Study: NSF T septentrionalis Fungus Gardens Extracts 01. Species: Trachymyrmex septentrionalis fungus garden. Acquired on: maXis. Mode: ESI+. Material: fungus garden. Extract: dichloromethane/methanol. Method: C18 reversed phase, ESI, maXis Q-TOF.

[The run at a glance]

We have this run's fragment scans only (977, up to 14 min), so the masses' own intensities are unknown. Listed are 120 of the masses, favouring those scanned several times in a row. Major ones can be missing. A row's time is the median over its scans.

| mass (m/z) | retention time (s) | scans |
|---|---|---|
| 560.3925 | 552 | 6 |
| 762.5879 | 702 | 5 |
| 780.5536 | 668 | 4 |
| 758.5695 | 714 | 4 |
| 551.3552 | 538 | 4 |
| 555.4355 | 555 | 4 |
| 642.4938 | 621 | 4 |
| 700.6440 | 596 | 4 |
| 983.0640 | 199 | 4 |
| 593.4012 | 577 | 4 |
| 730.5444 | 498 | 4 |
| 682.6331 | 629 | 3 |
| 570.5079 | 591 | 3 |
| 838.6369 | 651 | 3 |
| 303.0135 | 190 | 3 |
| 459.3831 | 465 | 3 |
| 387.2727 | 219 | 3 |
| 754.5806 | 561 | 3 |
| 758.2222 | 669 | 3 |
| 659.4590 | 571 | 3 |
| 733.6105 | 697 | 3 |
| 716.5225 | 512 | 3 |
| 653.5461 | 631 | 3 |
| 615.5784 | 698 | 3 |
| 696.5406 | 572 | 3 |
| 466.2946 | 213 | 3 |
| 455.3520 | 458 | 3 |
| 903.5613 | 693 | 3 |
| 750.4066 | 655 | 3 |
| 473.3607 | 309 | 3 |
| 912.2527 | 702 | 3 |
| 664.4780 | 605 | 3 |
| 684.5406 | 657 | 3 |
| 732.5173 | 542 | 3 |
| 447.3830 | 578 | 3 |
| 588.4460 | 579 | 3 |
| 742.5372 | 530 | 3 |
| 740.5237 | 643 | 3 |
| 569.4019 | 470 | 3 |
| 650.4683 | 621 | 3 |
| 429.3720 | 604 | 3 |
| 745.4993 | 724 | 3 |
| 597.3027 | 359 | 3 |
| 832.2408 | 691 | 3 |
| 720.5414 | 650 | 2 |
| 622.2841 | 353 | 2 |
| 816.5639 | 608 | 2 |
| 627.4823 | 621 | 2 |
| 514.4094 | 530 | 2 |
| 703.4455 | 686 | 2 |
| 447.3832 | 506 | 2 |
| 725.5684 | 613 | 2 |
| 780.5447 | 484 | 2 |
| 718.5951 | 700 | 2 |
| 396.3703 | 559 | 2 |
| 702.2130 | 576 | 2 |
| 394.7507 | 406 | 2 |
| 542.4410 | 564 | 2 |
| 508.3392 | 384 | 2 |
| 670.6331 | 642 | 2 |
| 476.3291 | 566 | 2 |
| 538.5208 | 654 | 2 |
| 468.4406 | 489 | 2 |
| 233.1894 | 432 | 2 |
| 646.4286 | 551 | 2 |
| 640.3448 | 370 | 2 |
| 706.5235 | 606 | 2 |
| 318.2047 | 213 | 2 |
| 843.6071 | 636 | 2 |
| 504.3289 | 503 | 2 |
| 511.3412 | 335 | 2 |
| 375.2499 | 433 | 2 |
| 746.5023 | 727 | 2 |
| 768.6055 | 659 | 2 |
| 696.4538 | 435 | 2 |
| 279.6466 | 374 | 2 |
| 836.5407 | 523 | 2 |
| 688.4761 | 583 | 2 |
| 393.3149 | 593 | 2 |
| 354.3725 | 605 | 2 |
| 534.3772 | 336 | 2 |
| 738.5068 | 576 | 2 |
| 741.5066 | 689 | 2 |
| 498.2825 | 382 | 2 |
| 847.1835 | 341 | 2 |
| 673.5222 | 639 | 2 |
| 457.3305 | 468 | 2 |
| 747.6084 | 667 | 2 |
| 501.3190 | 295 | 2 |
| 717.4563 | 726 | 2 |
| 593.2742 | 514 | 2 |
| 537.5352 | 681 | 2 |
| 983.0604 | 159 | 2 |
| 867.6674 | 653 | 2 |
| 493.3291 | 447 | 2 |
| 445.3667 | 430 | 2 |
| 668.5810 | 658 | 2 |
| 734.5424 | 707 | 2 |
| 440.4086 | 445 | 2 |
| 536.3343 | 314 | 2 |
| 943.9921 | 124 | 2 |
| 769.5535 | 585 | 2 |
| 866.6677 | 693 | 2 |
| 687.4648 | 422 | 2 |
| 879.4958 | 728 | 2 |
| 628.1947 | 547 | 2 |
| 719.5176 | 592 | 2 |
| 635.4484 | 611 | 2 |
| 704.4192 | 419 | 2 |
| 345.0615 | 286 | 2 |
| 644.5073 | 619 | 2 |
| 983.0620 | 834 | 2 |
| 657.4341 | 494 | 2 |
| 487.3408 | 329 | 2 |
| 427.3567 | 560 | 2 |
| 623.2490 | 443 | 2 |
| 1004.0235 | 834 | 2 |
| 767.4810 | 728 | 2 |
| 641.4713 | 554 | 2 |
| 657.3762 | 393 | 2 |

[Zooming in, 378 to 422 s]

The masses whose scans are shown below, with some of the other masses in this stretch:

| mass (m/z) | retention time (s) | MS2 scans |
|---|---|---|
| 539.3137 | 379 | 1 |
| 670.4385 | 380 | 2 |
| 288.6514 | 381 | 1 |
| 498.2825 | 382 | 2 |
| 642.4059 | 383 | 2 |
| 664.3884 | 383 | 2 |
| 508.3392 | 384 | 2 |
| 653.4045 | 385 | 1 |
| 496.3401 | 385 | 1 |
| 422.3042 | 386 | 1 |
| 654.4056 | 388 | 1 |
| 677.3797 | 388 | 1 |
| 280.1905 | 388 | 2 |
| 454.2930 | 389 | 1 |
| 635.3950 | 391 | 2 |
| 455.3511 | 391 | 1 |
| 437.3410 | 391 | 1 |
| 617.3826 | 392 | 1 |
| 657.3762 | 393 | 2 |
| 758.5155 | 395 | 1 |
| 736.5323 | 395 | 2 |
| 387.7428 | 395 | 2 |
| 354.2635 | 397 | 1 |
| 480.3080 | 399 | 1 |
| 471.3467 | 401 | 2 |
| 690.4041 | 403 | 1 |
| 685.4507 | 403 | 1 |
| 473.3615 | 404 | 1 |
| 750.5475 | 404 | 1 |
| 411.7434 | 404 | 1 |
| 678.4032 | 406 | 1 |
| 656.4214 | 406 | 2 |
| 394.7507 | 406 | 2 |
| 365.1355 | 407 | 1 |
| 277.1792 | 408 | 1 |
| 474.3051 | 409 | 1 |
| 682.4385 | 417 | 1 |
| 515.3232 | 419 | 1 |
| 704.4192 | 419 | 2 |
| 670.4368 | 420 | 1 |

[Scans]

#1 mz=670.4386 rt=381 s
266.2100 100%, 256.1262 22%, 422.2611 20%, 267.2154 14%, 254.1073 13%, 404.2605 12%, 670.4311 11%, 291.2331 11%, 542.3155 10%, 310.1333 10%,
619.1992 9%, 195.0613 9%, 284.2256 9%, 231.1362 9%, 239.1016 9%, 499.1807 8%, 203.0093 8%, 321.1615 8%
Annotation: Ion formula probably C33H60N5O9+. This scan alone may not settle the call. Estimated probability 0.72.
Structure candidates for C33H59N5O9 [M+H]+, most likely first: 24% Stephensiolide I, CCCCCCCCCCCC(=O)NC1C(=O)NC(CO)C(=O)NC(CO)C(=O)NC(C(C)C)C(=O)NC(C(C)CC)C(=O)OC1C | 76% other
Assigned peaks: m/z 195.0613 C5H11N2O6+ | m/z 239.1016 C11H15N2O4+ | m/z 310.1333 C21H16N3+ | m/z 422.2611 C17H36N5O7+ | m/z 542.3155 C25H44N5O8+ loss of C8H16O | m/z 670.4311 C33H60N5O9+ (precursor)

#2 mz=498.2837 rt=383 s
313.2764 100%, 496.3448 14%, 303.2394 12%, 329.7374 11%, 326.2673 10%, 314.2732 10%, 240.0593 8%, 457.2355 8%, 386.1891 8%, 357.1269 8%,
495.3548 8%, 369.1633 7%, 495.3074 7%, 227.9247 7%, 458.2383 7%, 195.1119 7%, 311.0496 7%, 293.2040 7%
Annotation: Ion formula probably C22H45NO9P+. This scan alone may not settle the call.

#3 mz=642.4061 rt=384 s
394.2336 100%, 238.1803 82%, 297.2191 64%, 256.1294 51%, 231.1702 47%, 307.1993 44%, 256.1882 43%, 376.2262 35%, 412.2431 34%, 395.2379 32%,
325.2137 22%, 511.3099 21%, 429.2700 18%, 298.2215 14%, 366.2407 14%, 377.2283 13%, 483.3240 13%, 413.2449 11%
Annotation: Tentatively Stephensiolide D, CCCCCCCCCC(=O)NC1C(=O)NC(CO)C(=O)NC(CO)C(=O)NC(C(C)C)C(=O)NC(C(C)CC)C(=O)OC1C or a related isomer (C31H55N5O9, [M+H]+). Estimated probability 0.51.
Structure candidates for C31H55N5O9 [M+H]+, most likely first: 35% Stephensiolide D, CCCCCCCCCC(=O)NC1C(=O)NC(CO)C(=O)NC(CO)C(=O)NC(C(C)C)C(=O)NC(C(C)CC)C(=O)OC1C | 65% other
Assigned peaks: m/z 231.1702 C11H23N2O3+ | m/z 238.1803 C14H24NO2+ | m/z 256.1294 C11H18N3O4+ | m/z 297.2191 C19H27N3+• | m/z 325.2137 C20H27N3O+• | m/z 366.2407 C21H34O5+• | m/z 394.2336 C20H32N3O5+ | m/z 412.2431 C20H34N3O6+ | m/z 429.2700 C20H37N4O6+ | m/z 511.3099 C25H43N4O7+ loss of C6H13NO2

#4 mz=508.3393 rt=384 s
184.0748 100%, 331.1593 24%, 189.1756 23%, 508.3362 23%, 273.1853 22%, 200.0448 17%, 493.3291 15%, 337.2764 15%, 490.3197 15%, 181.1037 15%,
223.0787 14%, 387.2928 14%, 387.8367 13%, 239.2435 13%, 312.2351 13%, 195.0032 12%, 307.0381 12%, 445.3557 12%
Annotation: Ion formula probably C25H51NO7P+.

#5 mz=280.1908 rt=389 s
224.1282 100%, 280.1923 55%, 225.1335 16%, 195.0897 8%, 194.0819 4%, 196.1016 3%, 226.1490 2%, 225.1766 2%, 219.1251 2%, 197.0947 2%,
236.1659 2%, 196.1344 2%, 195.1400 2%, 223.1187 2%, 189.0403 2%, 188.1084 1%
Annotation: Mass differences fit C4H8 to 224.1282. Candidate ion formulas, none certain: C16H26NO3+ 0.78. The first would be C16H25NO3 as [M+H]+. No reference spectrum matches.

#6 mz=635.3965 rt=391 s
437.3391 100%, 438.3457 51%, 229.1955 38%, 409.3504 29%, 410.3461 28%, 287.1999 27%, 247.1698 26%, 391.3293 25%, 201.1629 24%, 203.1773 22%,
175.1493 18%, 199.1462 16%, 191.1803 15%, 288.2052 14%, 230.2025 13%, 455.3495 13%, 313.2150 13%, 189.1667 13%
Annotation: Ion formula probably C39H55O7+. This scan alone may not settle the call.

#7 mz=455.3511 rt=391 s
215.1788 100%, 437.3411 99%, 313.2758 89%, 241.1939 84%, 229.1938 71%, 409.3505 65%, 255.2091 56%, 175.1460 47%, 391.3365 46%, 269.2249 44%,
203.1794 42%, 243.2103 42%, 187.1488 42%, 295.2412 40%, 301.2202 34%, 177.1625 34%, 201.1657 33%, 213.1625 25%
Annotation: The ion is C30H47O3+.

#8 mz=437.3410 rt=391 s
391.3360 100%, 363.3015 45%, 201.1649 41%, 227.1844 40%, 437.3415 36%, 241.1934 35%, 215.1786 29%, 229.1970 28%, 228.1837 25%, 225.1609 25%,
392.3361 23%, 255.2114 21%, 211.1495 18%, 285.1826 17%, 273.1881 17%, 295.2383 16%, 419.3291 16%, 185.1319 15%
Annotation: The ion is C30H45O2+.

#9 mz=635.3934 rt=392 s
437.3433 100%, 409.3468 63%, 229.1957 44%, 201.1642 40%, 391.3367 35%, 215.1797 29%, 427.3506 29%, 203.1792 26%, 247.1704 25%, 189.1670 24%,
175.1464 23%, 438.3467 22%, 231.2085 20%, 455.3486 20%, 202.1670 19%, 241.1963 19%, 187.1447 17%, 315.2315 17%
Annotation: The ion is C39H55O7+.

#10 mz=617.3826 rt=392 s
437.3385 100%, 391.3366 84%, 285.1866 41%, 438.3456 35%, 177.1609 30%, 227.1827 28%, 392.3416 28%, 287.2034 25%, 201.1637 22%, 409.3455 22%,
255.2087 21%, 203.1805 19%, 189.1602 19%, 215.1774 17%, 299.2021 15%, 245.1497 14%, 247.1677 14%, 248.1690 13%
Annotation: Ion formula probably C39H53O6+. This ion alone may not settle the call.

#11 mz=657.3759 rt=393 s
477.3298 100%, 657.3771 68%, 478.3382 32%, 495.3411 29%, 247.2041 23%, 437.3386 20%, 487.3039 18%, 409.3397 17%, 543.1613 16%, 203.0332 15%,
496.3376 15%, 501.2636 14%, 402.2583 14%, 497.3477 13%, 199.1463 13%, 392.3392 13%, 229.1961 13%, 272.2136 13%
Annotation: Ion formula probably C39H54NaO7+.

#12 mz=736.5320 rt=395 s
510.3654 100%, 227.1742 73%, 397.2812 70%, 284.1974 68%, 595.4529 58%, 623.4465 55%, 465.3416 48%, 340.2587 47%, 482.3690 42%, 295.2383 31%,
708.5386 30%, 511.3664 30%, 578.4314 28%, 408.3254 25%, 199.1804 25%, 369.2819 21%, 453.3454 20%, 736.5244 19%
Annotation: Likely formula C38H69N7O7 ([M+H]+, ion C38H70N7O7+). Estimated probability 0.89.
Assigned peaks: m/z 199.1804 C11H23N2O+ | m/z 284.1974 C14H26N3O3+ | m/z 295.2383 C17H31N2O2+ | m/z 340.2587 C18H34N3O3+ | m/z 369.2819 C14H37N6O5+ | m/z 397.2812 C20H37N4O4+ | m/z 408.3254 C28H42NO+ | m/z 482.3690 C25H48N5O4+ | m/z 510.3654 C26H48N5O5+ | m/z 578.4314 C36H56N3O3+ | m/z 595.4529 C31H59N6O5+ loss of C7H11NO2 | m/z 623.4465 C32H59N6O6+ loss of C6H11NO | m/z 708.5386 C37H70N7O6+ loss of CO | m/z 736.5244 C38H70N7O7+ (precursor)

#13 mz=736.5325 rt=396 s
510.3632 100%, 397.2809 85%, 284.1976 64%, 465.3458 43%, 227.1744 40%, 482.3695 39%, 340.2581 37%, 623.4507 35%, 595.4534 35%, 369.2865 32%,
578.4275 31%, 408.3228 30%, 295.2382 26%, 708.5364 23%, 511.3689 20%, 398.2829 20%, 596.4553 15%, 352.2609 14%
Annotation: Likely formula C38H69N7O7 ([M+H]+, ion C38H70N7O7+). Estimated probability 0.89.
Assigned peaks: m/z 227.1744 C12H23N2O2+ | m/z 295.2382 C17H31N2O2+ | m/z 340.2581 C18H34N3O3+ | m/z 369.2865 C19H37N4O3+ | m/z 397.2809 C20H37N4O4+ | m/z 408.3228 C23H42N3O3+ | m/z 465.3458 C27H47NO5+• | m/z 482.3695 C25H48N5O4+ | m/z 510.3632 C26H48N5O5+ | m/z 578.4275 C31H56N5O5+ loss of C7H14N2O2 | m/z 708.5364 C37H70N7O6+ loss of CO

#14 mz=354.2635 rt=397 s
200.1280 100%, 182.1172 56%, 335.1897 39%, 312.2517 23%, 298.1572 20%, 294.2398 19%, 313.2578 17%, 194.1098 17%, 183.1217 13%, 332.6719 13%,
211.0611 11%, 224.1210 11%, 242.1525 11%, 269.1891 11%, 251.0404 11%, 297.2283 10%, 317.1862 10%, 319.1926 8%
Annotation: Ion formula probably C20H36NO4+. Estimated probability 0.89.
Structure candidates for C20H35NO4 [M+H]+, most likely first: 11% CCCCCCCCCC(=O)OC1CC2CC(OC(C)=O)C(C1)N2C | 4% CC(=O)OC1C(OC2CCCC3CCCCC32)OC(C)CC1N(C)C | 85% other
Assigned peaks: m/z 182.1172 C10H16NO2+ loss of C10H20O2 | m/z 200.1280 C10H18NO3+ loss of C10H18O | m/z 269.1891 C19H25O+ | m/z 312.2517 C18H34NO3+ loss of C2H2O

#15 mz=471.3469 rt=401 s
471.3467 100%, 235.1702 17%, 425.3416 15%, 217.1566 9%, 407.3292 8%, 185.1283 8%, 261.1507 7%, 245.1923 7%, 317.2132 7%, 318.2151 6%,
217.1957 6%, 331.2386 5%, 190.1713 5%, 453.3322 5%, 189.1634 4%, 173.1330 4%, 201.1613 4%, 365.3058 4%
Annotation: Likely formula C30H46O4 ([M+H]+, ion C30H47O4+).

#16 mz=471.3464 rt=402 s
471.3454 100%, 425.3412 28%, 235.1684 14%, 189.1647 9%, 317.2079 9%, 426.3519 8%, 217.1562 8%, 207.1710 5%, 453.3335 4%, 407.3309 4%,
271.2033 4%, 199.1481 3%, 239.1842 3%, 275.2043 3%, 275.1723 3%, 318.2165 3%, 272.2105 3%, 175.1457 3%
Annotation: The ion is C30H47O4+.

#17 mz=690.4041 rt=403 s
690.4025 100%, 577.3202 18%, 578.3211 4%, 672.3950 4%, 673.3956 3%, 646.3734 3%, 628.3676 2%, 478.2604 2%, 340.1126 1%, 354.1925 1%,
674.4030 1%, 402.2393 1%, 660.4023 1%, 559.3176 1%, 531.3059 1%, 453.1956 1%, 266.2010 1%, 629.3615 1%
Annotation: Ion formula probably C33H57N5NaO9+. This scan alone may not settle the call. Estimated probability 0.85.
Structure candidates for C33H57N5O9 [M+Na]+, most likely first: 13% Stephensiolide F, CCCCCCC=CCCCC(=O)NC1C(=O)NC(CO)C(=O)NC(CO)C(=O)NC(C(C)C)C(=O)NC(C(C)CC)C(=O)OC1C | 87% other
Assigned peaks: m/z 402.2393 C22H32N3O4+ | m/z 672.3950 C33H55N5NaO8+ loss of H2O | m/z 690.4025 C33H57N5NaO9+ (precursor)

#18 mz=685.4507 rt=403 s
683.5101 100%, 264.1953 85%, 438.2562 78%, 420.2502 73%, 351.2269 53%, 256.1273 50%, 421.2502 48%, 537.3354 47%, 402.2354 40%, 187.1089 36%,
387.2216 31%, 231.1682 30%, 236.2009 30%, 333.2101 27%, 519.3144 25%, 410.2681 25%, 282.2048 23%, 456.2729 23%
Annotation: Ion formula probably C33H61N6O9+. This scan alone may not settle the call. Estimated probability 0.73.
Structure candidates for C33H57N5O9 [M+NH4]+, most likely first: 10% Stephensiolide F, CCCCCCC=CCCCC(=O)NC1C(=O)NC(CO)C(=O)NC(CO)C(=O)NC(C(C)C)C(=O)NC(C(C)CC)C(=O)OC1C | 90% other
Assigned peaks: m/z 236.2009 C15H26NO+ | m/z 264.1953 C16H26NO2+ | m/z 351.2269 C19H31N2O4+ | m/z 402.2354 C17H32N5O6+ | m/z 438.2562 C17H36N5O8+ | m/z 456.2729 C24H40O8+• | m/z 519.3144 C22H43N6O8+ loss of C11H18O

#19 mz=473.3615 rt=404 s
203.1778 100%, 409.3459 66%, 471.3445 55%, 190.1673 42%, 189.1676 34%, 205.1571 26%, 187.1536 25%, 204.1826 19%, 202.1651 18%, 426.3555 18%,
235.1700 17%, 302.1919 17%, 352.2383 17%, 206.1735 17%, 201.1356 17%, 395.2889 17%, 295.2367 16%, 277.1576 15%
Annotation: The ion is C30H49O4+. Some main peaks are unassigned, so the spectrum may be mixed.

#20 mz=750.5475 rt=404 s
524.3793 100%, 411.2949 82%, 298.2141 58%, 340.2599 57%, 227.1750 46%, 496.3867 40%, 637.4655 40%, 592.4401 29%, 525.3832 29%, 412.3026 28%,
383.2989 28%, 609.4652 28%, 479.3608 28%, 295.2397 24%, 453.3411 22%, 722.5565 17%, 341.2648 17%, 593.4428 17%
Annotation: Likely formula C39H71N7O7 ([M+H]+, ion C39H72N7O7+). Estimated probability 0.98. Likely class: Carboxylic acids and derivatives.
Assigned peaks: m/z 227.1750 C12H23N2O2+ | m/z 340.2599 C18H34N3O3+ | m/z 383.2989 C15H39N6O5+ | m/z 524.3793 C27H50N5O5+ | m/z 722.5565 C38H72N7O6+ loss of CO

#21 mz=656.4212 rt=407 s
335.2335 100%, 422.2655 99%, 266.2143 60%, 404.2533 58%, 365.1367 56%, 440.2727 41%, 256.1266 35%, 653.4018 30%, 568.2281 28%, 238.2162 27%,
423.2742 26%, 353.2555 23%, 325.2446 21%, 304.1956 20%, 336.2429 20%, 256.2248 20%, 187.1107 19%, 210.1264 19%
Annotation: Ion formula probably C32H58N5O9+. Estimated probability 0.57.
Structure candidates for C32H57N5O9 [M+H]+, most likely first: 13% Stephensiolide G, CCCCCCCCCCCC(=O)NC1C(=O)NC(CO)C(=O)NC(CO)C(=O)NC(C(C)C)C(=O)NC(C(C)C)C(=O)OC1C | 87% other
Assigned peaks: m/z 187.1107 C13H15O+ | m/z 238.2162 C15H28NO+ | m/z 325.2446 C13H33N4O5+ | m/z 335.2335 C19H31N2O3+ | m/z 336.2429 C22H30N3+ | m/z 404.2533 C22H34N3O4+ | m/z 422.2655 C22H36N3O5+ | m/z 423.2742 C24H39O6+

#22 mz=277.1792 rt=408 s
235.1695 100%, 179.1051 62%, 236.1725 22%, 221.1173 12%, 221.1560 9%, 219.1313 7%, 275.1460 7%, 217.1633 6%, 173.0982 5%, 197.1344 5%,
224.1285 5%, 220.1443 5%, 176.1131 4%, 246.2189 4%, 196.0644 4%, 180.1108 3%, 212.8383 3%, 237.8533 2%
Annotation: Ion formula probably C17H25O3+. This scan alone may not settle the call. Estimated probability 0.86.
Assigned peaks: m/z 221.1173 C13H17O3+ loss of C4H8 | m/z 235.1695 C15H23O2+ loss of C2H2O

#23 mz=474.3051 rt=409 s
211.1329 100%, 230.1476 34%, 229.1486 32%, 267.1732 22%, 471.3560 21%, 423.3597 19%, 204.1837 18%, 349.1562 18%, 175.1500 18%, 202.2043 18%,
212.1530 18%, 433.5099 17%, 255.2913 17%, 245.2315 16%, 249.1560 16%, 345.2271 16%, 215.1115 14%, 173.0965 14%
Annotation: The ion is C24H44NO8+. This scan alone may not settle the call. Some main peaks are unassigned, so the spectrum may be mixed.

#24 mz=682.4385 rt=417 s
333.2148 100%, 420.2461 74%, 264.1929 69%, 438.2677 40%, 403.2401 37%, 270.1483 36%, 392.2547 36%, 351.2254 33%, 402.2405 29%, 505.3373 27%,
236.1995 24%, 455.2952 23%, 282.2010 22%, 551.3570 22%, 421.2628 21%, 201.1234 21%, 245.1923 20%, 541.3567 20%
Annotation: Ion formula probably C34H60N5O9+. This scan alone may not settle the call. Estimated probability 0.72.
Structure candidates for C34H59N5O9 [M+H]+, most likely first: 24% Stephensiolide H, CCCCCCCC=CCCCC(=O)NC1C(=O)NC(CO)C(=O)NC(CO)C(=O)NC(C(C)C)C(=O)NC(C(C)CC)C(=O)OC1C | 76% other
Assigned peaks: m/z 201.1234 C9H17N2O3+ | m/z 236.1995 C13H24N4+• | m/z 270.1483 C17H20NO2+ | m/z 282.2010 C11H28N3O5+ | m/z 392.2547 C21H34N3O4+ | m/z 402.2405 C24H34O5+• | m/z 403.2401 C14H35N4O9+ | m/z 420.2461 C17H34N5O7+ | m/z 455.2952 C20H43N2O9+ | m/z 541.3567 C27H49N4O7+ loss of C7H11NO2

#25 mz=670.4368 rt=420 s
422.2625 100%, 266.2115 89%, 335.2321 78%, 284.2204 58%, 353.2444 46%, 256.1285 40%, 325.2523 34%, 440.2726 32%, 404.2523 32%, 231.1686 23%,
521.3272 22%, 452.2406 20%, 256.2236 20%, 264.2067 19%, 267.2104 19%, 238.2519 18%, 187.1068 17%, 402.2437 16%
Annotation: Likely formula C33H59N5O9 ([M+H]+, ion C33H60N5O9+). Estimated probability 0.74.
Structure candidates for C33H59N5O9 [M+H]+, most likely first: 38% Stephensiolide I, CCCCCCCCCCCC(=O)NC1C(=O)NC(CO)C(=O)NC(CO)C(=O)NC(C(C)C)C(=O)NC(C(C)CC)C(=O)OC1C | 62% other
Assigned peaks: m/z 187.1068 C8H15N2O3+ | m/z 238.2519 C16H32N+ | m/z 256.1285 C11H18N3O4+ | m/z 264.2067 C15H26N3O+ | m/z 266.2115 C16H28NO2+ | m/z 267.2104 C20H27+ | m/z 325.2523 C23H33O+ | m/z 335.2321 C19H31N2O3+ | m/z 353.2444 C19H33N2O4+ | m/z 402.2437 C15H36N3O9+ | m/z 404.2523 C22H34N3O4+

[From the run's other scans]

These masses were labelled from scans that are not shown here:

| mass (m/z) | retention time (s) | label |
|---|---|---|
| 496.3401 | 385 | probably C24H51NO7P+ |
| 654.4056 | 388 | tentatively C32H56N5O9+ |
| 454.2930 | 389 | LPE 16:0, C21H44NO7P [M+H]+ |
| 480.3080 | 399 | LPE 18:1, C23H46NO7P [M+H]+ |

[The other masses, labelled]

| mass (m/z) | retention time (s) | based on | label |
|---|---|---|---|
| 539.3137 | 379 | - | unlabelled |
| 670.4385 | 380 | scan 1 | tentatively C33H60N5O9+ |
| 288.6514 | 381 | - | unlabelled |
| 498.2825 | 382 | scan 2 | tentatively C22H45NO9P+ |
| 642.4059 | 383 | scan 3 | tentatively Stephensiolide D or an isomer, C31H55N5O9 [M+H]+ |
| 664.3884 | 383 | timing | probably [M+Na]+ of the molecule that gives 642.4059 (tentatively Stephensiolide D or an isomer) |
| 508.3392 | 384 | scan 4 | tentatively C25H51NO7P+ |
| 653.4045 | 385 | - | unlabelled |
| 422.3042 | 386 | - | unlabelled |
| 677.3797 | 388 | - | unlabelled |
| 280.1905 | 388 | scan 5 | unlabelled |
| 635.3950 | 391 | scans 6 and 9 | tentatively C39H55O7+ |
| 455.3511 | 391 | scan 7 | probably C30H47O3+ |
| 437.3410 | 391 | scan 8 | probably C30H45O2+ |
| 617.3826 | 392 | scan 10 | tentatively C39H53O6+ |
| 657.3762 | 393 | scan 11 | tentatively C39H54NaO7+ |
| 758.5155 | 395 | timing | probably [M+Na]+ of the molecule that gives 736.5323 (C38H69N7O7) |
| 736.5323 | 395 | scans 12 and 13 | probably C38H69N7O7 [M+H]+ |
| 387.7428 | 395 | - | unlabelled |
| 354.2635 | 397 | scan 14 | tentatively C20H36NO4+ |
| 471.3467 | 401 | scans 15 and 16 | probably C30H46O4 [M+H]+ |
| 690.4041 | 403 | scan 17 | tentatively C33H57N5NaO9+ |
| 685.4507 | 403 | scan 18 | tentatively C33H61N6O9+ |
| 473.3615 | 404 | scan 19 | probably C30H49O4+ (the spectrum may be mixed) |
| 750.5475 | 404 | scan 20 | probably C39H71N7O7 [M+H]+ |
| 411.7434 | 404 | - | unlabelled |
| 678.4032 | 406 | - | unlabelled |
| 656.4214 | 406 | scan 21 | tentatively C32H58N5O9+ |
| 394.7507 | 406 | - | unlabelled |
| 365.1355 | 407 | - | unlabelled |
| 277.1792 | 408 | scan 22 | tentatively C17H25O3+ |
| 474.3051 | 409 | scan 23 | probably C24H44NO8+ (the spectrum may be mixed) |
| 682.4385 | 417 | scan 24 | tentatively C34H60N5O9+ |
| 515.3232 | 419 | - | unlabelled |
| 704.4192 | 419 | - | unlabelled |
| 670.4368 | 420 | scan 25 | probably C33H59N5O9 [M+H]+ |

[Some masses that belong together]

- At 383 s, 2 masses probably come from one molecule, tentatively Stephensiolide D or an isomer (C31H55N5O9): 642.4059 [M+H]+ and 664.3884 [M+Na]+.
- At 395 s, 2 masses probably come from one molecule, C38H69N7O7: 736.5323 [M+H]+ and 758.5155 [M+Na]+.